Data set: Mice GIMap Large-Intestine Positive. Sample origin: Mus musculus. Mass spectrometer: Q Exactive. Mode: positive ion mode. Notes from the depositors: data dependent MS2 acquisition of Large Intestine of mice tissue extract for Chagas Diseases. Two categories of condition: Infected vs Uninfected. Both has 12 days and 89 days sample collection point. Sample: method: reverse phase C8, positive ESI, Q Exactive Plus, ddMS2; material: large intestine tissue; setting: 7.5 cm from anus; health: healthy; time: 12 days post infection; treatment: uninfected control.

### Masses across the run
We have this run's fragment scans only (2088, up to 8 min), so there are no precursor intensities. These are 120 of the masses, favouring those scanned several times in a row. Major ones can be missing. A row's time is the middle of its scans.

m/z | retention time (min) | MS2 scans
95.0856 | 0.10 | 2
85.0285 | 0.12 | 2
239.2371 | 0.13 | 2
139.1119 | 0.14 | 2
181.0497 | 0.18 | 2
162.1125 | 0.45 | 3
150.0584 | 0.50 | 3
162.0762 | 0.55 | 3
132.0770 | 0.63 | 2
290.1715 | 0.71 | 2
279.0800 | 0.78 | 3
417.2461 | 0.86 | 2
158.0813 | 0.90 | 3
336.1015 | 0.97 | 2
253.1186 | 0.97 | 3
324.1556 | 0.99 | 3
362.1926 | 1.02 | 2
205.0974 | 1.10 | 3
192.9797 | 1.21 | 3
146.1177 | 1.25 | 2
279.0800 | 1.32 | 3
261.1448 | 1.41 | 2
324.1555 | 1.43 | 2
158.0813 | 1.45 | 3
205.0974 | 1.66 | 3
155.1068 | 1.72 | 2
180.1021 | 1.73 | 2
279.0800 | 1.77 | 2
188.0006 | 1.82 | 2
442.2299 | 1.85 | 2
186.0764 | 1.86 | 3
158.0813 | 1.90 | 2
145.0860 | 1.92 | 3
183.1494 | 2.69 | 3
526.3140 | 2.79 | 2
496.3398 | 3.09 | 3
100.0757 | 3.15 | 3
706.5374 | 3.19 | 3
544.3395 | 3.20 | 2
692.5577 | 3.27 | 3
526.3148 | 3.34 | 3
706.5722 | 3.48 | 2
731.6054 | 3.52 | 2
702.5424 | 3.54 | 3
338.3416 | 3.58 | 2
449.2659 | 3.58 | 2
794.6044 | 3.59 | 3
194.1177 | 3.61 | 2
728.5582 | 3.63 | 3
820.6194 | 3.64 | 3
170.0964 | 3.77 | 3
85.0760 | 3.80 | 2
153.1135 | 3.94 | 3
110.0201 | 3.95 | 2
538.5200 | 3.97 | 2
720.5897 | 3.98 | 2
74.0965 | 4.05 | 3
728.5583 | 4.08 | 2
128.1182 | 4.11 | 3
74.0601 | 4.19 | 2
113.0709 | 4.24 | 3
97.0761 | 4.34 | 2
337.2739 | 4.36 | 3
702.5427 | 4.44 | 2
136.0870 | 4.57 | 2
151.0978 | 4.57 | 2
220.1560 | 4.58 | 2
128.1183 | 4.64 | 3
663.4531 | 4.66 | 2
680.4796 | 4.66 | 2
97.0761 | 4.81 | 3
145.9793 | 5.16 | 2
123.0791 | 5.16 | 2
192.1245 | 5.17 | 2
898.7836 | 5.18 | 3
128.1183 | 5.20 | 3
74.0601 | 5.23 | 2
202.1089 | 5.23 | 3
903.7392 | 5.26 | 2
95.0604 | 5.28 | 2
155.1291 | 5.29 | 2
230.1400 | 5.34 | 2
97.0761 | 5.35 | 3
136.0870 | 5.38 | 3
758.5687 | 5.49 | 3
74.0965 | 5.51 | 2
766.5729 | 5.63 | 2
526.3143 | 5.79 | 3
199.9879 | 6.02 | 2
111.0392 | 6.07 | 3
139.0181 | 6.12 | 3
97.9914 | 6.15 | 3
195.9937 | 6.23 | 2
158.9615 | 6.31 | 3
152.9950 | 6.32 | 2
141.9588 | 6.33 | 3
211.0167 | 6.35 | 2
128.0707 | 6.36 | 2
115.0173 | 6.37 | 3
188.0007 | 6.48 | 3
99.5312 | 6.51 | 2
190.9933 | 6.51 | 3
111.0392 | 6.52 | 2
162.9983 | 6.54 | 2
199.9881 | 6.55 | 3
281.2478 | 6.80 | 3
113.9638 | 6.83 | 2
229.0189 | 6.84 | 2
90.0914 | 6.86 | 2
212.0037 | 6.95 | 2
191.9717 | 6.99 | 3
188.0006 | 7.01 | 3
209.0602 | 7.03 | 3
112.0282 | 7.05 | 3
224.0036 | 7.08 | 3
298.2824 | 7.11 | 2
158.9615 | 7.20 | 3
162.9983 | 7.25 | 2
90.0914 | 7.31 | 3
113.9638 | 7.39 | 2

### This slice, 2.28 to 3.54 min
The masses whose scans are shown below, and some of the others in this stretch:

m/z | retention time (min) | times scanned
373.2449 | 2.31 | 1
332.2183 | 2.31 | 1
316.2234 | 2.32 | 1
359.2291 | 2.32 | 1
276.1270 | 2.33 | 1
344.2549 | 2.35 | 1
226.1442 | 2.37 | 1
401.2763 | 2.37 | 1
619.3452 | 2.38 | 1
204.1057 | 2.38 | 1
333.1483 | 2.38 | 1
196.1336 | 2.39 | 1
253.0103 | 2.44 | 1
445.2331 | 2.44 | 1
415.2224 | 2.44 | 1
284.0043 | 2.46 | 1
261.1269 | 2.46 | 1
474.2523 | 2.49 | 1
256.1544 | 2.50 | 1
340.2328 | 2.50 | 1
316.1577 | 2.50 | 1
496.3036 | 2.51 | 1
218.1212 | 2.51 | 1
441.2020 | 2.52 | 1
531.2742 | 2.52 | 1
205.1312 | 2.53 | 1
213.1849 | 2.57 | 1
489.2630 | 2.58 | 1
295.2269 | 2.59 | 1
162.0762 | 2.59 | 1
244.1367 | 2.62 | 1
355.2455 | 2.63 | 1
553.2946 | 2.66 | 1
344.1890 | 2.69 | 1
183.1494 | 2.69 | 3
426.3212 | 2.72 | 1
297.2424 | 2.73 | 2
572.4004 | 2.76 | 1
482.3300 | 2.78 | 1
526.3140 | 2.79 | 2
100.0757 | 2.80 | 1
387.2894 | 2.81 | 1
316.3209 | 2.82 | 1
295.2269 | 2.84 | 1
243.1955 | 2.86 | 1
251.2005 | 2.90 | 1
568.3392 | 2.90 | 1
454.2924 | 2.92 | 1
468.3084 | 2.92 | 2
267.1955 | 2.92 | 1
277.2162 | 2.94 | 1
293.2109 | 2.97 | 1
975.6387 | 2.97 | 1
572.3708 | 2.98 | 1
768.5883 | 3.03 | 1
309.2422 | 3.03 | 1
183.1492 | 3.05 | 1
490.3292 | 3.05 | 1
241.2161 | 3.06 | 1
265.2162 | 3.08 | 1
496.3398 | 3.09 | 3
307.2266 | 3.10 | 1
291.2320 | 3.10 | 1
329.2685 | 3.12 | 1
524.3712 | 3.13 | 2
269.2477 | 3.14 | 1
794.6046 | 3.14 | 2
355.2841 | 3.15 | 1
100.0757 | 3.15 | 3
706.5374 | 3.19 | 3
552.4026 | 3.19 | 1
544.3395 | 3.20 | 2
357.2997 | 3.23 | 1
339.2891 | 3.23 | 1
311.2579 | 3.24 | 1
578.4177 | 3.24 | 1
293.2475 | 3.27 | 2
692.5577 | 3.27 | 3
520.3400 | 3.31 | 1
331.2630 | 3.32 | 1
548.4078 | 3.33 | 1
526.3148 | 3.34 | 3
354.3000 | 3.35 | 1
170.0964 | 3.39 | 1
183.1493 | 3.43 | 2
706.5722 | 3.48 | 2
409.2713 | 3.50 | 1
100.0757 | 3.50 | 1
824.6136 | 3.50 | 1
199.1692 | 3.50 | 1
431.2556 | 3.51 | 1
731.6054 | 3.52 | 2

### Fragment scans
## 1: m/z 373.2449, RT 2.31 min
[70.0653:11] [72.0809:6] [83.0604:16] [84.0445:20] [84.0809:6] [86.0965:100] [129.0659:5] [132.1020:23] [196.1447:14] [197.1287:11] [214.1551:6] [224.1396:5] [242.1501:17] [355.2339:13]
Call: Ion C17H33N4O5+, likely [M+H]+ of C17H32N4O5; structure open. Estimated probability 1.00.
Possible structures for C17H32N4O5 [M+H]+ (probability): Gln-Ile-Leu, CCC(C)C(NC(=O)C(N)CCC(N)=O)C(=O)NC(CC(C)C)C(=O)O 8%; Gln-Leu-Ile, CCC(C)C(NC(=O)C(CC(C)C)NC(=O)C(N)CCC(N)=O)C(=O)O 5%; Gln-Leu-Leu, CC(C)CC(NC(=O)C(CC(C)C)NC(=O)C(N)CCC(N)=O)C(=O)O 5%; not listed 82%
Annotated peaks: 355.2339 = C17H31N4O4+ (H2O lost); 242.1501 = C11H20N3O3+; 224.1396 = C11H18N3O2+; 214.1551 = C10H20N3O2+; 197.1287 = C10H17N2O2+; 196.1447 = C10H18N3O+; 132.1020 = C6H14NO2+; 129.0659 = C5H9N2O2+; 86.0965 = C5H12N+; 84.0809 = C5H10N+; 84.0445 = C4H6NO+; 83.0604 = C4H7N2+; 72.0809 = C4H10N+; 70.0653 = C4H8N+

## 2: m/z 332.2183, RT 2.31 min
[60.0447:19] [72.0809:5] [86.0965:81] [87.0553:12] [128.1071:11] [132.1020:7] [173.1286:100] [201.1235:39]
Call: Ion C15H30N3O5+, likely [M+H]+ of C15H29N3O5; structure open. Estimated probability 0.99. Class: Carboxylic acids and derivatives.
Possible structures for C15H29N3O5 [M+H]+ (probability): Ser-Ile-Ile, CCC(C)C(NC(=O)C(NC(=O)C(N)CO)C(C)CC)C(=O)O 16%; Ser-Ile-Leu, CCC(C)C(NC(=O)C(N)CO)C(=O)NC(CC(C)C)C(=O)O 10%; Ser-Leu-Leu, CC(C)CC(NC(=O)C(CC(C)C)NC(=O)C(N)CO)C(=O)O 4%; Ser-Leu-Ile, CCC(C)C(NC(=O)C(CC(C)C)NC(=O)C(N)CO)C(=O)O 4%; not listed 66%
Annotated peaks: 201.1235 = C9H17N2O3+; 173.1286 = C8H17N2O2+; 132.1020 = C6H14NO2+; 128.1071 = C7H14NO+; 87.0553 = C3H7N2O+; 86.0965 = C5H12N+; 72.0809 = C4H10N+; 60.0447 = C2H6NO+

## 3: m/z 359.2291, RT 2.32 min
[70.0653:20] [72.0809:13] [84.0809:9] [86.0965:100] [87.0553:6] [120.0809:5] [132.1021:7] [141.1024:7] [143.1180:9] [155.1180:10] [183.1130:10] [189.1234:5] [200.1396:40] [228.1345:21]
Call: Ion C16H31N4O5+, likely [M+H]+ of C16H30N4O5; structure open. Estimated probability 0.99. Class: Polypeptides.
Possible structures for C16H30N4O5 [M+H]+ (probability): Asn-Ile-Ile, CCC(C)C(NC(=O)C(NC(=O)C(N)CC(N)=O)C(C)CC)C(=O)O 10%; Asn-Ile-Leu, CCC(C)C(NC(=O)C(N)CC(N)=O)C(=O)NC(CC(C)C)C(=O)O 4%; Asn-Leu-Ile, CCC(C)C(NC(=O)C(CC(C)C)NC(=O)C(N)CC(N)=O)C(=O)O 4%; not listed 82%
Annotated peaks: 228.1345 = C10H18N3O3+; 200.1396 = C9H18N3O2+; 189.1234 = C8H17N2O3+; 183.1130 = C9H15N2O2+; 155.1180 = C8H15N2O+; 143.1180 = C7H15N2O+; 141.1024 = C7H13N2O+; 132.1021 = C6H14NO2+; 120.0809 = C8H10N+; 87.0553 = C3H7N2O+; 86.0965 = C5H12N+; 84.0809 = C5H10N+; 72.0809 = C4H10N+; 70.0653 = C4H8N+

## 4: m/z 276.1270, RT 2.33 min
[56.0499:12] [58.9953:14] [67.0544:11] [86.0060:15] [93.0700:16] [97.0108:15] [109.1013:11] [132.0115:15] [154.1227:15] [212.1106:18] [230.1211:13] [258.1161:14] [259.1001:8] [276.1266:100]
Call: Tentatively 2-(7-carboxyheptyl)-1,3-thiazolidine-4-carboxylic acid, O=C(O)CCCCCCCC1NC(C(=O)O)CS1 (C12H21NO4S, [M+H]+). Estimated probability 0.68. Class: Carboxylic acids and derivatives.
Possible structures for C12H21NO4S [M+H]+ (probability): 2-(7-carboxyheptyl)-1,3-thiazolidine-4-carboxylic acid, O=C(O)CCCCCCCC1NC(C(=O)O)CS1 68%; not listed 32%
Annotated peaks: 276.1266 = C12H22NO4S+ (precursor); 259.1001 = C12H19O4S+ (NH3 lost); 258.1161 = C12H20NO3S+ (H2O lost); 230.1211 = C11H20NO2S+ (CH2O2 lost); 212.1106 = C11H18NOS+ (CH2O2 + H2O lost); 154.1227 = C9H16NO+; 132.0115 = C4H6NO2S+; 109.1013 = C8H13+; 97.0108 = C5H5S+; 93.0700 = C7H9+; 86.0060 = C3H4NS+; 67.0544 = C5H7+; 58.9953 = C2H3S+; 56.0499 = C3H6N+

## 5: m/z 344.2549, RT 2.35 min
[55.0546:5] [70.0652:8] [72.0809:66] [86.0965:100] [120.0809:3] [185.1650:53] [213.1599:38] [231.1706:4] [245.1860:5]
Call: Ion C17H34N3O4+, likely [M+H]+ of C17H33N3O4; structure open. Estimated probability 0.99. Class: Polypeptides.
Possible structures for C17H33N3O4 [M+H]+ (probability): Val-Ile-Ile, CCC(C)C(NC(=O)C(NC(=O)C(N)C(C)C)C(C)CC)C(=O)O 6%; Val-Ile-Leu, CCC(C)C(NC(=O)C(N)C(C)C)C(=O)NC(CC(C)C)C(=O)O 4%; Val-Leu-Ile, CCC(C)C(NC(=O)C(CC(C)C)NC(=O)C(N)C(C)C)C(=O)O 3%; not listed 87%
Annotated peaks: 245.1860 = C12H25N2O3+ (C5H9NO lost); 213.1599 = C11H21N2O2+; 185.1650 = C10H21N2O+; 86.0965 = C5H12N+; 72.0809 = C4H10N+; 70.0652 = C4H8N+; 55.0546 = C4H7+

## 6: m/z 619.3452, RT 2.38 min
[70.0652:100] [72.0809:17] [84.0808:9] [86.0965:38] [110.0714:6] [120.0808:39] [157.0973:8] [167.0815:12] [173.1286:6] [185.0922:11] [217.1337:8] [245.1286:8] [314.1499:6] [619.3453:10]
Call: Ion C30H47N6O8+, likely [M+H]+ of C30H46N6O8; structure open. Estimated probability 0.74.
Possible structures for C30H46N6O8 [M+H]+ (probability): CC(C)CC(NC(=O)C(CO)NC(=O)C1CCCN1C(=O)C(N)Cc1ccccc1)C(=O)NC(C(=O)NCC(=O)O)C(C)C (in silico) 10%; CCC(C)C(NC(=O)C(CO)NC(=O)C1CCCN1C(=O)C(N)Cc1ccccc1)C(=O)NC(C(=O)NCC(=O)O)C(C)C (in silico) 3%; not listed 87%
Annotated peaks: 619.3453 = C30H47N6O8+ (precursor); 314.1499 = C17H20N3O3+; 245.1286 = C14H17N2O2+; 217.1337 = C13H17N2O+; 185.0922 = C8H13N2O3+; 173.1286 = C8H17N2O2+; 167.0815 = C8H11N2O2+; 157.0973 = C7H13N2O2+; 120.0808 = C8H10N+; 110.0714 = C5H8N3+; 86.0965 = C5H12N+; 84.0808 = C5H10N+; 72.0809 = C4H10N+; 70.0652 = C4H8N+

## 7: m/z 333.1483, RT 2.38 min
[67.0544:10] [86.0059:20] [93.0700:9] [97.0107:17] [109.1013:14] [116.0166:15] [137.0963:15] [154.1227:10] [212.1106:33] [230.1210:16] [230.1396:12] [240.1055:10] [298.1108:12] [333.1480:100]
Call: Best ion formula, uncertain: C14H25N2O5S+. Estimated probability 0.84.
Annotated peaks: 333.1480 = C14H25N2O5S+ (precursor); 298.1108 = C14H20NO4S+ (H2O + NH3 lost); 240.1055 = C12H18NO2S+ (C2H7NO3 lost); 230.1396 = C11H20NO4+; 230.1210 = C11H20NO2S+; 212.1106 = C11H18NOS+; 154.1227 = C9H16NO+; 137.0963 = C9H13O+; 116.0166 = C4H6NOS+; 109.1013 = C8H13+; 97.0107 = C5H5S+; 93.0700 = C7H9+; 86.0059 = C3H4NS+; 67.0544 = C5H7+

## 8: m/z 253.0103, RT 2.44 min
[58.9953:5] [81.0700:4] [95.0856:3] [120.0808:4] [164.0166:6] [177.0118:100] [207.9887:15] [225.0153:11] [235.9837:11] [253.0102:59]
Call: Tentatively Oc1ccc2nc(C3=NC(O)CS3)sc2c1 (C10H8N2O2S2, [M+H]+). Estimated probability 0.61. Class: Benzothiazoles.
Possible structures for C10H8N2O2S2 [M+H]+ (probability): Oc1ccc2nc(C3=NC(O)CS3)sc2c1 61%; Oc1cccc2sc(C3=NC(O)CS3)nc12 (in silico) 3%; not listed 36%
Annotated peaks: 253.0102 = C10H9N2O2S2+ (precursor); 235.9837 = C10H6NO2S2+ (NH3 lost); 225.0153 = C9H9N2OS2+ (CO lost); 207.9887 = C9H6NOS2+ (CH3NO lost); 177.0118 = C8H5N2OS+ (C2H4OS lost); 164.0166 = C8H6NOS+ (C2H3NOS lost); 58.9953 = C2H3S+

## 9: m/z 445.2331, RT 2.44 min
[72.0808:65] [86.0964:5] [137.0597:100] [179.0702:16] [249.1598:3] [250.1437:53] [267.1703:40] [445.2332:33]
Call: Tentatively JBIR-94, COc1cc(CCC(=O)NCCCCNC(=O)CCc2ccc(O)c(OC)c2)ccc1O (C24H32N2O6, [M+H]+). Estimated probability 0.69. Class: Phenols.
Possible structures for C24H32N2O6 [M+H]+ (probability): JBIR-94, COc1cc(CCC(=O)NCCCCNC(=O)CCc2ccc(O)c(OC)c2)ccc1O 69%; not listed 31%
Annotated peaks: 445.2332 = C24H33N2O6+ (precursor); 267.1703 = C14H23N2O3+; 250.1437 = C14H20NO3+; 179.0702 = C10H11O3+; 137.0597 = C8H9O2+; 86.0964 = C5H12N+; 72.0808 = C4H10N+

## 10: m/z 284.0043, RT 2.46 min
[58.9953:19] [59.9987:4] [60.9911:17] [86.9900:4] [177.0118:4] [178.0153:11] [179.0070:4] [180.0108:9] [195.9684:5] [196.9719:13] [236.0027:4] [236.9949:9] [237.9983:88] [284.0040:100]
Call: Neutral losses: CH2O2 to 237.9983. Formula candidates: C11H10NO4S2+ 0.33. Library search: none.

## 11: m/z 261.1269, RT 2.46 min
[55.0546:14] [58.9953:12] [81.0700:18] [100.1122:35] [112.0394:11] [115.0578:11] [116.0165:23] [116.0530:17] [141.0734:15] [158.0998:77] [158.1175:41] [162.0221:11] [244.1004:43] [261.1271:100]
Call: [M+H]+ of C11H20N2O3S; a weak lead is 2-[(2-pentyl-1,3-thiazolidine-4-carbonyl)amino]acetic acid, CCCCCC1NC(C(=O)NCC(=O)O)CS1 or something close to it. Estimated probability 0.65. Class: Carboxylic acids and derivatives.
Annotated peaks: 261.1271 = C11H21N2O3S+ (precursor); 244.1004 = C11H18NO3S+ (NH3 lost); 162.0221 = C5H8NO3S+ (C6H13N lost); 158.1175 = C8H16NO2+; 158.0998 = C8H16NS+; 141.0734 = C8H13S+; 116.0530 = C5H10NS+; 116.0165 = C4H6NOS+; 115.0578 = C6H11S+; 112.0394 = C5H6NO2+; 100.1122 = C6H14N+; 81.0700 = C6H9+; 58.9953 = C2H3S+; 55.0546 = C4H7+

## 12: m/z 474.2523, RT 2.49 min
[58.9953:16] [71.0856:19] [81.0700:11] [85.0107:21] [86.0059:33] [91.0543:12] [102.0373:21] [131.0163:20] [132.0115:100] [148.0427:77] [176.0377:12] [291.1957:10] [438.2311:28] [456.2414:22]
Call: Ion C23H40NO7S+, likely [M+H]+ of C23H39NO7S; structure open. Estimated probability 0.86.
Annotated peaks: 456.2414 = C23H38NO6S+ (H2O lost); 438.2311 = C23H36NO5S+ (2 H2O lost); 291.1957 = C18H27O3+; 176.0377 = C6H10NO3S+; 148.0427 = C5H10NO2S+; 132.0115 = C4H6NO2S+; 131.0163 = C5H7O2S+; 102.0373 = C4H8NS+; 91.0543 = C7H7+; 86.0059 = C3H4NS+; 85.0107 = C4H5S+; 81.0700 = C6H9+; 71.0856 = C5H11+; 58.9953 = C2H3S+

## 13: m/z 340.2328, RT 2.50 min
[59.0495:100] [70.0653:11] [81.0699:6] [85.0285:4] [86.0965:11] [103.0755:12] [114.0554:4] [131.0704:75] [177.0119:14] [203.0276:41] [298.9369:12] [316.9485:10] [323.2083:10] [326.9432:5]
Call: Best ion formula, uncertain: C15H34NO7+. Estimated probability 0.63.
Annotated peaks: 131.0704 = C6H11O3+; 103.0755 = C5H11O2+; 85.0285 = C4H5O2+; 81.0699 = C6H9+; 59.0495 = C3H7O+

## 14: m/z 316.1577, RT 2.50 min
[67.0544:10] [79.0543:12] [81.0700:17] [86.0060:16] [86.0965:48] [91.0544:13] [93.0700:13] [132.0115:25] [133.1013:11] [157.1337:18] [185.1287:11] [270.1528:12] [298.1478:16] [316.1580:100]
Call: Ion C15H26NO4S+, likely [M+H]+ of C15H25NO4S; structure open. Estimated probability 0.76. Class: Carboxylic acids and derivatives.
Possible structures for C15H25NO4S [M+H]+ (probability): O=C(O)CCCCCCC=CCCC1NC(C(=O)O)CS1 (in silico) 13%; not listed 87%
Annotated peaks: 316.1580 = C15H26NO4S+ (precursor); 298.1478 = C15H24NO3S+ (H2O lost); 270.1528 = C14H24NO2S+ (CH2O2 lost); 133.1013 = C10H13+; 132.0115 = C4H6NO2S+; 93.0700 = C7H9+; 91.0544 = C7H7+; 86.0965 = C5H12N+; 86.0060 = C3H4NS+; 81.0700 = C6H9+; 79.0543 = C6H7+; 67.0544 = C5H7+

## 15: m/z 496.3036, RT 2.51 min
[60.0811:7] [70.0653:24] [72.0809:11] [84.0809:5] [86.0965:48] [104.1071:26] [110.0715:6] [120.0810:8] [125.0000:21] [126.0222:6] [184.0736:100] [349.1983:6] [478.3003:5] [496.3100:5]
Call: Ion C23H47NO8P+, likely [M+H]+ of C23H46NO8P; structure open. Estimated probability 0.92. Class: Glycerophospholipids.
Annotated peaks: 184.0736 = C5H15NO4P+; 125.0000 = C2H6O4P+; 120.0810 = C8H10N+; 104.1071 = C5H14NO+; 86.0965 = C5H12N+; 84.0809 = C5H10N+; 72.0809 = C4H10N+; 70.0653 = C4H8N+; 60.0811 = C3H10N+

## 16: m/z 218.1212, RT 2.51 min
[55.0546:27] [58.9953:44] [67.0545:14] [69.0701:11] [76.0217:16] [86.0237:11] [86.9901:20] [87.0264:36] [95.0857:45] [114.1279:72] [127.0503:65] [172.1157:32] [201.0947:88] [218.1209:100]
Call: Tentatively 2-hexyl-1,3-thiazolidine-4-carboxylic acid, CCCCCCC1NC(C(=O)O)CS1 (C10H19NO2S, [M+H]+). Estimated probability 0.55. Class: Carboxylic acids and derivatives.
Possible structures for C10H19NO2S [M+H]+ (probability): 2-hexyl-1,3-thiazolidine-4-carboxylic acid, CCCCCCC1NC(C(=O)O)CS1 55%; not listed 45%
Annotated peaks: 218.1209 = C10H20NO2S+ (precursor); 201.0947 = C10H17O2S+ (NH3 lost); 172.1157 = C9H18NS+ (CH2O2 lost); 114.1279 = C7H16N+; 95.0857 = C7H11+; 87.0264 = C4H7S+; 86.9901 = C3H3OS+; 86.0237 = C3H4NO2+; 76.0217 = C2H6NS+; 69.0701 = C5H9+; 67.0545 = C5H7+; 58.9953 = C2H3S+; 55.0546 = C4H7+

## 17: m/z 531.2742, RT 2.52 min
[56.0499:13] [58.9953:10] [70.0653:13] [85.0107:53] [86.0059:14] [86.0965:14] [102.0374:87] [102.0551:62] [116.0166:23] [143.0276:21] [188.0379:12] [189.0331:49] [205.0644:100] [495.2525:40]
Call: Neutral losses: 2 H2O to 495.2525. Formula candidates: C25H43N2O8S+ 0.68. If right, neutral C25H42N2O8S, [M+H]+. Assuming C25H43N2O8S+: assigned product ions: 495.2525 C25H39N2O6S+, 188.0379 C7H10NO3S+, 143.0276 C5H7N2OS+, 116.0166 C4H6NOS+, 102.0551 C4H8NO2+, 102.0374 C4H8NS+, 86.0965 C5H12N+, 86.0059 C3H4NS+, 85.0107 C4H5S+, 70.0653 C4H8N+, 58.9953 C2H3S+, 56.0499 C3H6N+. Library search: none.

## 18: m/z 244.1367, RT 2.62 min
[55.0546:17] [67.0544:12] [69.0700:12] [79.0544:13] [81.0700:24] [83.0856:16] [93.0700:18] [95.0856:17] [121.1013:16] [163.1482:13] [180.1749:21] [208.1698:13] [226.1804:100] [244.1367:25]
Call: Ion C12H22NO2S+, likely [M+H]+ of C12H21NO2S; structure open. Estimated probability 0.81.
Possible structures for C12H21NO2S [M+H]+ (probability): CCCCCC=CCC1NC(C(=O)O)CS1 (in silico) 18%; not listed 82%
Annotated peaks: 244.1367 = C12H22NO2S+ (precursor); 180.1749 = C12H22N+ (O2S lost); 163.1482 = C12H19+ (H3NO2S lost); 121.1013 = C9H13+; 95.0856 = C7H11+; 93.0700 = C7H9+; 83.0856 = C6H11+; 81.0700 = C6H9+; 79.0544 = C6H7+; 69.0700 = C5H9+; 67.0544 = C5H7+; 55.0546 = C4H7+

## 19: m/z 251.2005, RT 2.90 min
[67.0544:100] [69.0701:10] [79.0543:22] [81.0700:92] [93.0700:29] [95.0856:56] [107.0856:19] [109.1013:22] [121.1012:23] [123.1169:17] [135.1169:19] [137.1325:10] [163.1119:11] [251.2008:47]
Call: Composition C16H27O2+; not identified further. Estimated probability 1.00. Class: Fatty Acyls.
Annotated peaks: 251.2008 = C16H27O2+ (precursor); 163.1119 = C11H15O+ (C5H12O lost); 137.1325 = C10H17+; 135.1169 = C10H15+; 123.1169 = C9H15+; 121.1012 = C9H13+; 109.1013 = C8H13+; 107.0856 = C8H11+; 95.0856 = C7H11+; 93.0700 = C7H9+; 81.0700 = C6H9+; 79.0543 = C6H7+; 69.0701 = C5H9+; 67.0544 = C5H7+

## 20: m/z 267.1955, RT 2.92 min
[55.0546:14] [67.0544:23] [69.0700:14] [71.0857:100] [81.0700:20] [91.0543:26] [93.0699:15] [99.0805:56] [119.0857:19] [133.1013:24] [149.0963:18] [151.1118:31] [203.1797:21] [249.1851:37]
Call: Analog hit: FA 18:3;O2 | [M+H-H2O]+ | delta -26.0157 | -C2H2. That gives C16H27O3+. The scaffold is a hypothesis.
Annotated peaks: 249.1851 = C16H25O2+ (H2O lost); 151.1118 = C10H15O+; 149.0963 = C10H13O+; 133.1013 = C10H13+; 119.0857 = C9H11+; 99.0805 = C6H11O+; 93.0699 = C7H9+; 91.0543 = C7H7+; 81.0700 = C6H9+; 71.0857 = C5H11+; 69.0700 = C5H9+; 67.0544 = C5H7+; 55.0546 = C4H7+

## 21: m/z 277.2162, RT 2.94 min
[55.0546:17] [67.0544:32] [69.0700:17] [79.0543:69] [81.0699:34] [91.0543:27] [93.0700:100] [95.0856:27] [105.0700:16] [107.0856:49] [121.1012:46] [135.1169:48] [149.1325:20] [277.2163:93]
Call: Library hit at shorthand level: FA 18:3;O | C18H30O3 | [M+H-H2O]+. Belongs to fatty acid.
Annotated peaks: 277.2163 = C18H29O2+ (precursor); 149.1325 = C11H17+; 135.1169 = C10H15+; 121.1012 = C9H13+; 107.0856 = C8H11+; 105.0700 = C8H9+; 95.0856 = C7H11+; 93.0700 = C7H9+; 91.0543 = C7H7+; 81.0699 = C6H9+; 79.0543 = C6H7+; 69.0700 = C5H9+; 67.0544 = C5H7+; 55.0546 = C4H7+

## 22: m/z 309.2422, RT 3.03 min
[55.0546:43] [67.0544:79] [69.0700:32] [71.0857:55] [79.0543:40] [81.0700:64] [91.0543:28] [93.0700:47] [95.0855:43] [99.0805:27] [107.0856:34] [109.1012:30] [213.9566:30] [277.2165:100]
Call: Composition C19H33O3+; not identified further. Estimated probability 1.00. Class: Fatty Acyls.
Annotated peaks: 277.2165 = C18H29O2+ (CH4O lost); 109.1012 = C8H13+; 107.0856 = C8H11+; 99.0805 = C6H11O+; 95.0855 = C7H11+; 93.0700 = C7H9+; 91.0543 = C7H7+; 81.0700 = C6H9+; 79.0543 = C6H7+; 71.0857 = C5H11+; 69.0700 = C5H9+; 67.0544 = C5H7+; 55.0546 = C4H7+

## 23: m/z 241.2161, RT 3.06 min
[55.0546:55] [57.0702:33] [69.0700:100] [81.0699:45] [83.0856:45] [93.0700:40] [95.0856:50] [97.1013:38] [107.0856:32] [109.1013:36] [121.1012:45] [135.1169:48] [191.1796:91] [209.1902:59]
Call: Ion C15H29O2+, likely [M+H]+ of C15H28O2; structure open. Estimated probability 0.77. Class: Fatty Acyls.
Annotated peaks: 209.1902 = C14H25O+ (CH4O lost); 191.1796 = C14H23+; 121.1012 = C9H13+; 109.1013 = C8H13+; 107.0856 = C8H11+; 97.1013 = C7H13+; 95.0856 = C7H11+; 93.0700 = C7H9+; 83.0856 = C6H11+; 81.0699 = C6H9+; 69.0700 = C5H9+; 57.0702 = C4H9+; 55.0546 = C4H7+

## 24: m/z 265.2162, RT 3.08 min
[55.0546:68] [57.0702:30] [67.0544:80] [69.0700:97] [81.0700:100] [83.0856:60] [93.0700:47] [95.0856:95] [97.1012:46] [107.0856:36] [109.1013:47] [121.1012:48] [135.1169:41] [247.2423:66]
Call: Composition C17H29O2+; not identified further. Estimated probability 1.00. Class: Fatty Acyls.
Annotated peaks: 135.1169 = C10H15+; 121.1012 = C9H13+; 109.1013 = C8H13+; 107.0856 = C8H11+; 97.1012 = C7H13+; 95.0856 = C7H11+; 93.0700 = C7H9+; 83.0856 = C6H11+; 81.0700 = C6H9+; 69.0700 = C5H9+; 67.0544 = C5H7+; 57.0702 = C4H9+; 55.0546 = C4H7+

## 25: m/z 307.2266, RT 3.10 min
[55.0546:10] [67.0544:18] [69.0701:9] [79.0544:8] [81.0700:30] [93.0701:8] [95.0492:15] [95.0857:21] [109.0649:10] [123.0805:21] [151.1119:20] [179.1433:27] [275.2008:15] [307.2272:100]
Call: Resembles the [M+H]+ spectrum of FA 18:3;O (m/z 295.2268); the precursor differs by +C. Likely C19H30O3, observed as [M+H]+. The formula is firmer than the structure.
Annotated peaks: 307.2272 = C19H31O3+ (precursor); 179.1433 = C12H19O+; 151.1119 = C10H15O+; 123.0805 = C8H11O+; 109.0649 = C7H9O+; 95.0857 = C7H11+; 95.0492 = C6H7O+; 93.0701 = C7H9+; 81.0700 = C6H9+; 79.0544 = C6H7+; 69.0701 = C5H9+; 67.0544 = C5H7+; 55.0546 = C4H7+

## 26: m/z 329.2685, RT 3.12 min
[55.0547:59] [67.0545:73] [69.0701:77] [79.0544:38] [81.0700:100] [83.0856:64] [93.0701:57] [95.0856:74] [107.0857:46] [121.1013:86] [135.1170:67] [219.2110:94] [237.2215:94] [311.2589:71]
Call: A weak lead: MG 16:1, C19H36O4, [M+H]+. Estimated probability 0.52.
Annotated peaks: 311.2589 = C19H35O3+ (H2O lost); 237.2215 = C16H29O+ (C3H8O3 lost); 219.2110 = C16H27+; 135.1170 = C10H15+; 121.1013 = C9H13+; 107.0857 = C8H11+; 95.0856 = C7H11+; 93.0701 = C7H9+; 83.0856 = C6H11+; 81.0700 = C6H9+; 79.0544 = C6H7+; 69.0701 = C5H9+; 67.0545 = C5H7+; 55.0547 = C4H7+

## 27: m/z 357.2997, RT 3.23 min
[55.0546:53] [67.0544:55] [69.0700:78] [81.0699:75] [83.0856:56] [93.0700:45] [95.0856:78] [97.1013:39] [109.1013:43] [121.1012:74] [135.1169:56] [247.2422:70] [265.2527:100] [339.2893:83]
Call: Lipid MG 18:1 (C21H40O4, [M+H]+); chains and positions are not fixed. Estimated probability 0.98.
Annotated peaks: 339.2893 = C21H39O3+ (H2O lost); 265.2527 = C18H33O+ (C3H8O3 lost); 247.2422 = C18H31+; 135.1169 = C10H15+; 121.1012 = C9H13+; 109.1013 = C8H13+; 97.1013 = C7H13+; 95.0856 = C7H11+; 93.0700 = C7H9+; 83.0856 = C6H11+; 81.0699 = C6H9+; 69.0700 = C5H9+; 67.0544 = C5H7+; 55.0546 = C4H7+

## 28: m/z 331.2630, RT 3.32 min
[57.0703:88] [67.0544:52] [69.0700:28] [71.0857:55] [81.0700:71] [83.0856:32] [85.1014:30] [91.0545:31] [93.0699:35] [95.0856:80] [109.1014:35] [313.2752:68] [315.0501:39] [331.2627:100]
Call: Composition C22H35O2+; not identified further. Estimated probability 0.99.
Annotated peaks: 331.2627 = C22H35O2+ (precursor); 109.1014 = C8H13+; 95.0856 = C7H11+; 93.0699 = C7H9+; 91.0545 = C7H7+; 85.1014 = C6H13+; 83.0856 = C6H11+; 81.0700 = C6H9+; 71.0857 = C5H11+; 69.0700 = C5H9+; 67.0544 = C5H7+; 57.0703 = C4H9+

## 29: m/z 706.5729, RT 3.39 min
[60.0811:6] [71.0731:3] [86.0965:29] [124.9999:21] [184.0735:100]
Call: Level 3: PC O-31:0 | C39H80NO7P | [M+H]+.
Annotated peaks: 184.0735 = C5H15NO4P+; 124.9999 = C2H6O4P+; 86.0965 = C5H12N+; 60.0811 = C3H10N+

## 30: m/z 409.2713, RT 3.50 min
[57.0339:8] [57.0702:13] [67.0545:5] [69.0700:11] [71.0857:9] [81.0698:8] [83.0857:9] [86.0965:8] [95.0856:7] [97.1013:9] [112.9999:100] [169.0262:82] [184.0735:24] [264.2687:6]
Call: Ion C20H42O6P+, likely [M+H]+ of C20H41O6P; structure open. This scan alone may not settle the call. Estimated probability 0.81.
Possible structures for C20H41O6P [M+H]+ (probability): CCCCCCCCCCCCCCCC1OCC(COP(=O)(O)OC)O1 (in silico) 14%; not listed 86%
Annotated peaks: 169.0262 = C4H10O5P+; 112.9999 = CH6O4P+; 97.1013 = C7H13+; 95.0856 = C7H11+; 83.0857 = C6H11+; 81.0698 = C6H9+; 71.0857 = C5H11+; 69.0700 = C5H9+; 67.0545 = C5H7+; 57.0702 = C4H9+; 57.0339 = C3H5O+

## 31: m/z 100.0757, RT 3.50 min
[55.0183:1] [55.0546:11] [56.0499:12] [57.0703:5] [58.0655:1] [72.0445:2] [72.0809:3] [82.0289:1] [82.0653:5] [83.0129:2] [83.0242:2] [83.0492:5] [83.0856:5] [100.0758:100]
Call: Ion C5H10NO+, likely [M+H]+ of C5H9NO; structure open. Estimated probability 0.71.
Annotated peaks: 100.0758 = C5H10NO+ (precursor); 83.0492 = C5H7O+ (NH3 lost); 82.0653 = C5H8N+ (H2O lost); 72.0809 = C4H10N+ (CO lost); 72.0445 = C3H6NO+ (C2H4 lost); 58.0655 = C3H8N+ (C2H2O lost); 57.0703 = C4H9+ (HNCO lost); 56.0499 = C3H6N+ (C2H4O lost); 55.0546 = C4H7+ (CH3NO lost); 55.0183 = C3H3O+ (C2H7N lost)

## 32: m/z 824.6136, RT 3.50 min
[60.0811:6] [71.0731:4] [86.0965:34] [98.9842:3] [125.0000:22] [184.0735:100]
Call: Composition C47H87NO8P+; not identified further. Estimated probability 0.99. Class: Glycerophospholipids.
Annotated peaks: 184.0735 = C5H15NO4P+; 125.0000 = C2H6O4P+; 86.0965 = C5H12N+; 60.0811 = C3H10N+

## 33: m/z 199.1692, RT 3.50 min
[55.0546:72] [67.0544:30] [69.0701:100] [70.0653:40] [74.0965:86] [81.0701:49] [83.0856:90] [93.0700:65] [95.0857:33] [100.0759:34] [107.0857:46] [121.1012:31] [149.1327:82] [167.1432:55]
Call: Neutral losses: CH4O to 167.1432. Low-mass fragments fit 167.1432 C11H19O+, 95.0857 C7H11+, 83.0856 C6H11+, 81.0701 C6H9+, 69.0701 C5H9+, 67.0544 C5H7+, 55.0546 C4H7+. No formula scored well. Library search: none.

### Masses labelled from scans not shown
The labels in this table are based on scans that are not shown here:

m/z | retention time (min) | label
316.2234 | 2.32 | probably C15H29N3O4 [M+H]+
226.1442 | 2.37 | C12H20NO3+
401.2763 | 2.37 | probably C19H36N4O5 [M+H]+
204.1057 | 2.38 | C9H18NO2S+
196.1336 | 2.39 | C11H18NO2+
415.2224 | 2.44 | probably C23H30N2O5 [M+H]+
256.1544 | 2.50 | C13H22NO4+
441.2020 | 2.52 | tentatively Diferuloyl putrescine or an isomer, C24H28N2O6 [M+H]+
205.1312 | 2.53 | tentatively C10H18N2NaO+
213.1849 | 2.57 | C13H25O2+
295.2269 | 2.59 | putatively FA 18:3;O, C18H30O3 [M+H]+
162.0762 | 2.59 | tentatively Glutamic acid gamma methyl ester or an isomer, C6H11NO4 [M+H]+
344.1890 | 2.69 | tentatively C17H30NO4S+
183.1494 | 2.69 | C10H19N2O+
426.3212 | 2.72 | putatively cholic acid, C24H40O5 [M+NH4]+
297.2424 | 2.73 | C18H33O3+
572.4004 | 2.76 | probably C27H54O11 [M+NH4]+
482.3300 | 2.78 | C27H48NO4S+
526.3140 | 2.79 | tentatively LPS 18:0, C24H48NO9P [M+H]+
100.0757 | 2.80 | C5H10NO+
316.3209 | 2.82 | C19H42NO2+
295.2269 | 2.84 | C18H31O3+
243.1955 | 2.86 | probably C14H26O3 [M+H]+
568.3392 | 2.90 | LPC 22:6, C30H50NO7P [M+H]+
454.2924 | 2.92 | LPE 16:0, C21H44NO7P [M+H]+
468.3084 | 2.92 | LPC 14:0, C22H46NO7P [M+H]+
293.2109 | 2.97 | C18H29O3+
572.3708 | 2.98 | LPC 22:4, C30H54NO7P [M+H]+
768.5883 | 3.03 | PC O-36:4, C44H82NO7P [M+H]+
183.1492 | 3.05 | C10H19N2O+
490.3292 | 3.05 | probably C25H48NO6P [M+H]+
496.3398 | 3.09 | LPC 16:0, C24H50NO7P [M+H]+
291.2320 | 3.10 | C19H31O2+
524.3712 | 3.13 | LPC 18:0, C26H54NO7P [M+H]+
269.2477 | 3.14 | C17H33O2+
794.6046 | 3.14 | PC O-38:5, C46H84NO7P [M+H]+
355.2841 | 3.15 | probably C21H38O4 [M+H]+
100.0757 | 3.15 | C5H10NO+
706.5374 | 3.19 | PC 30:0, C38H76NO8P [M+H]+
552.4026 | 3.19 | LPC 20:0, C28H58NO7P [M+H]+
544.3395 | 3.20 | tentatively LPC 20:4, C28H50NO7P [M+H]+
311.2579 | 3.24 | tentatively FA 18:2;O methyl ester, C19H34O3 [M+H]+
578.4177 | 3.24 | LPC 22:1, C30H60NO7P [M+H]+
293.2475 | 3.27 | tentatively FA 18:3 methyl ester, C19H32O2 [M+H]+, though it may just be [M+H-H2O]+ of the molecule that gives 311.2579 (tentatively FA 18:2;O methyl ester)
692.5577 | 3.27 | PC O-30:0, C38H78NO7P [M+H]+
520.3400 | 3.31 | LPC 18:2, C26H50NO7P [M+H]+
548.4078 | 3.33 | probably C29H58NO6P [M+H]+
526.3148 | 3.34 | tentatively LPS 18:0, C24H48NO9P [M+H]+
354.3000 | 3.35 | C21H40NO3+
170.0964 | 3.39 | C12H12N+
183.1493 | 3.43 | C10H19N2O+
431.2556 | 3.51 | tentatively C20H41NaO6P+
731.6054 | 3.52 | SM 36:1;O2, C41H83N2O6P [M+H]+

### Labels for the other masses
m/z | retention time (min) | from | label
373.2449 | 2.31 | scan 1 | probably C17H32N4O5 [M+H]+
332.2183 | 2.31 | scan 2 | probably C15H29N3O5 [M+H]+
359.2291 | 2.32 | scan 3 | probably C16H30N4O5 [M+H]+
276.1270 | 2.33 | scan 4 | tentatively 2-(7-carboxyheptyl)-1,3-thiazolidine-4-carboxylic acid, C12H21NO4S [M+H]+
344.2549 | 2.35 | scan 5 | probably C17H33N3O4 [M+H]+
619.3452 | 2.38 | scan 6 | probably C30H46N6O8 [M+H]+
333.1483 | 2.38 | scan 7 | tentatively C14H25N2O5S+
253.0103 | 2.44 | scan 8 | tentatively Oc1ccc2nc(C3=NC(O)CS3)sc2c1, C10H8N2O2S2 [M+H]+
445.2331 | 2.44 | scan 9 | tentatively JBIR-94, C24H32N2O6 [M+H]+
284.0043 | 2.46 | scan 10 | no label
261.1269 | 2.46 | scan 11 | tentatively 2-[(2-pentyl-1,3-thiazolidine-4-carbonyl)amino]acetic acid or an isomer, C11H20N2O3S [M+H]+
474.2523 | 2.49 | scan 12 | probably C23H39NO7S [M+H]+
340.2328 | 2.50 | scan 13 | tentatively C15H34NO7+
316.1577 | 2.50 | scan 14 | probably C15H25NO4S [M+H]+
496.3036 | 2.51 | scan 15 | probably C23H46NO8P [M+H]+
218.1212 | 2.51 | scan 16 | tentatively 2-hexyl-1,3-thiazolidine-4-carboxylic acid, C10H19NO2S [M+H]+
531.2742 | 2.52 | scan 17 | no label
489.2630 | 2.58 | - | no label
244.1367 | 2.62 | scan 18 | probably C12H21NO2S [M+H]+
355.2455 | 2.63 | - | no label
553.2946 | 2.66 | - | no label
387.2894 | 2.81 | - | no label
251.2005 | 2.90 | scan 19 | C16H27O2+
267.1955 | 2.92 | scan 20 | C16H27O3+
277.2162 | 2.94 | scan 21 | putatively FA 18:3;O, C18H30O3 [M+H-H2O]+
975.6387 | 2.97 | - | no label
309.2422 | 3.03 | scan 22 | C19H33O3+
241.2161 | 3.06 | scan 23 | probably C15H28O2 [M+H]+
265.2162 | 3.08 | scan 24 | C17H29O2+
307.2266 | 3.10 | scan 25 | probably C19H30O3 [M+H]+
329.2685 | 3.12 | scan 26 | tentatively MG 16:1, C19H36O4 [M+H]+
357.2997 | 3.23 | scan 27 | MG 18:1, C21H40O4 [M+H]+
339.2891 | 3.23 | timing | probably [M+H-H2O]+ of the molecule that gives 357.2997 (MG 18:1)
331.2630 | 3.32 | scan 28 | C22H35O2+
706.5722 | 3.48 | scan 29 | PC O-31:0, C39H80NO7P [M+H]+
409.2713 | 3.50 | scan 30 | probably C20H41O6P [M+H]+
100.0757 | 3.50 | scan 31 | probably C5H9NO [M+H]+
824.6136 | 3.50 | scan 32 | C47H87NO8P+
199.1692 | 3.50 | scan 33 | no label

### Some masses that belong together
- At 3.23 min, 2 masses probably come from one molecule, MG 18:1 (C21H40O4): 357.2997 [M+H]+ and 339.2891 [M+H-H2O]+.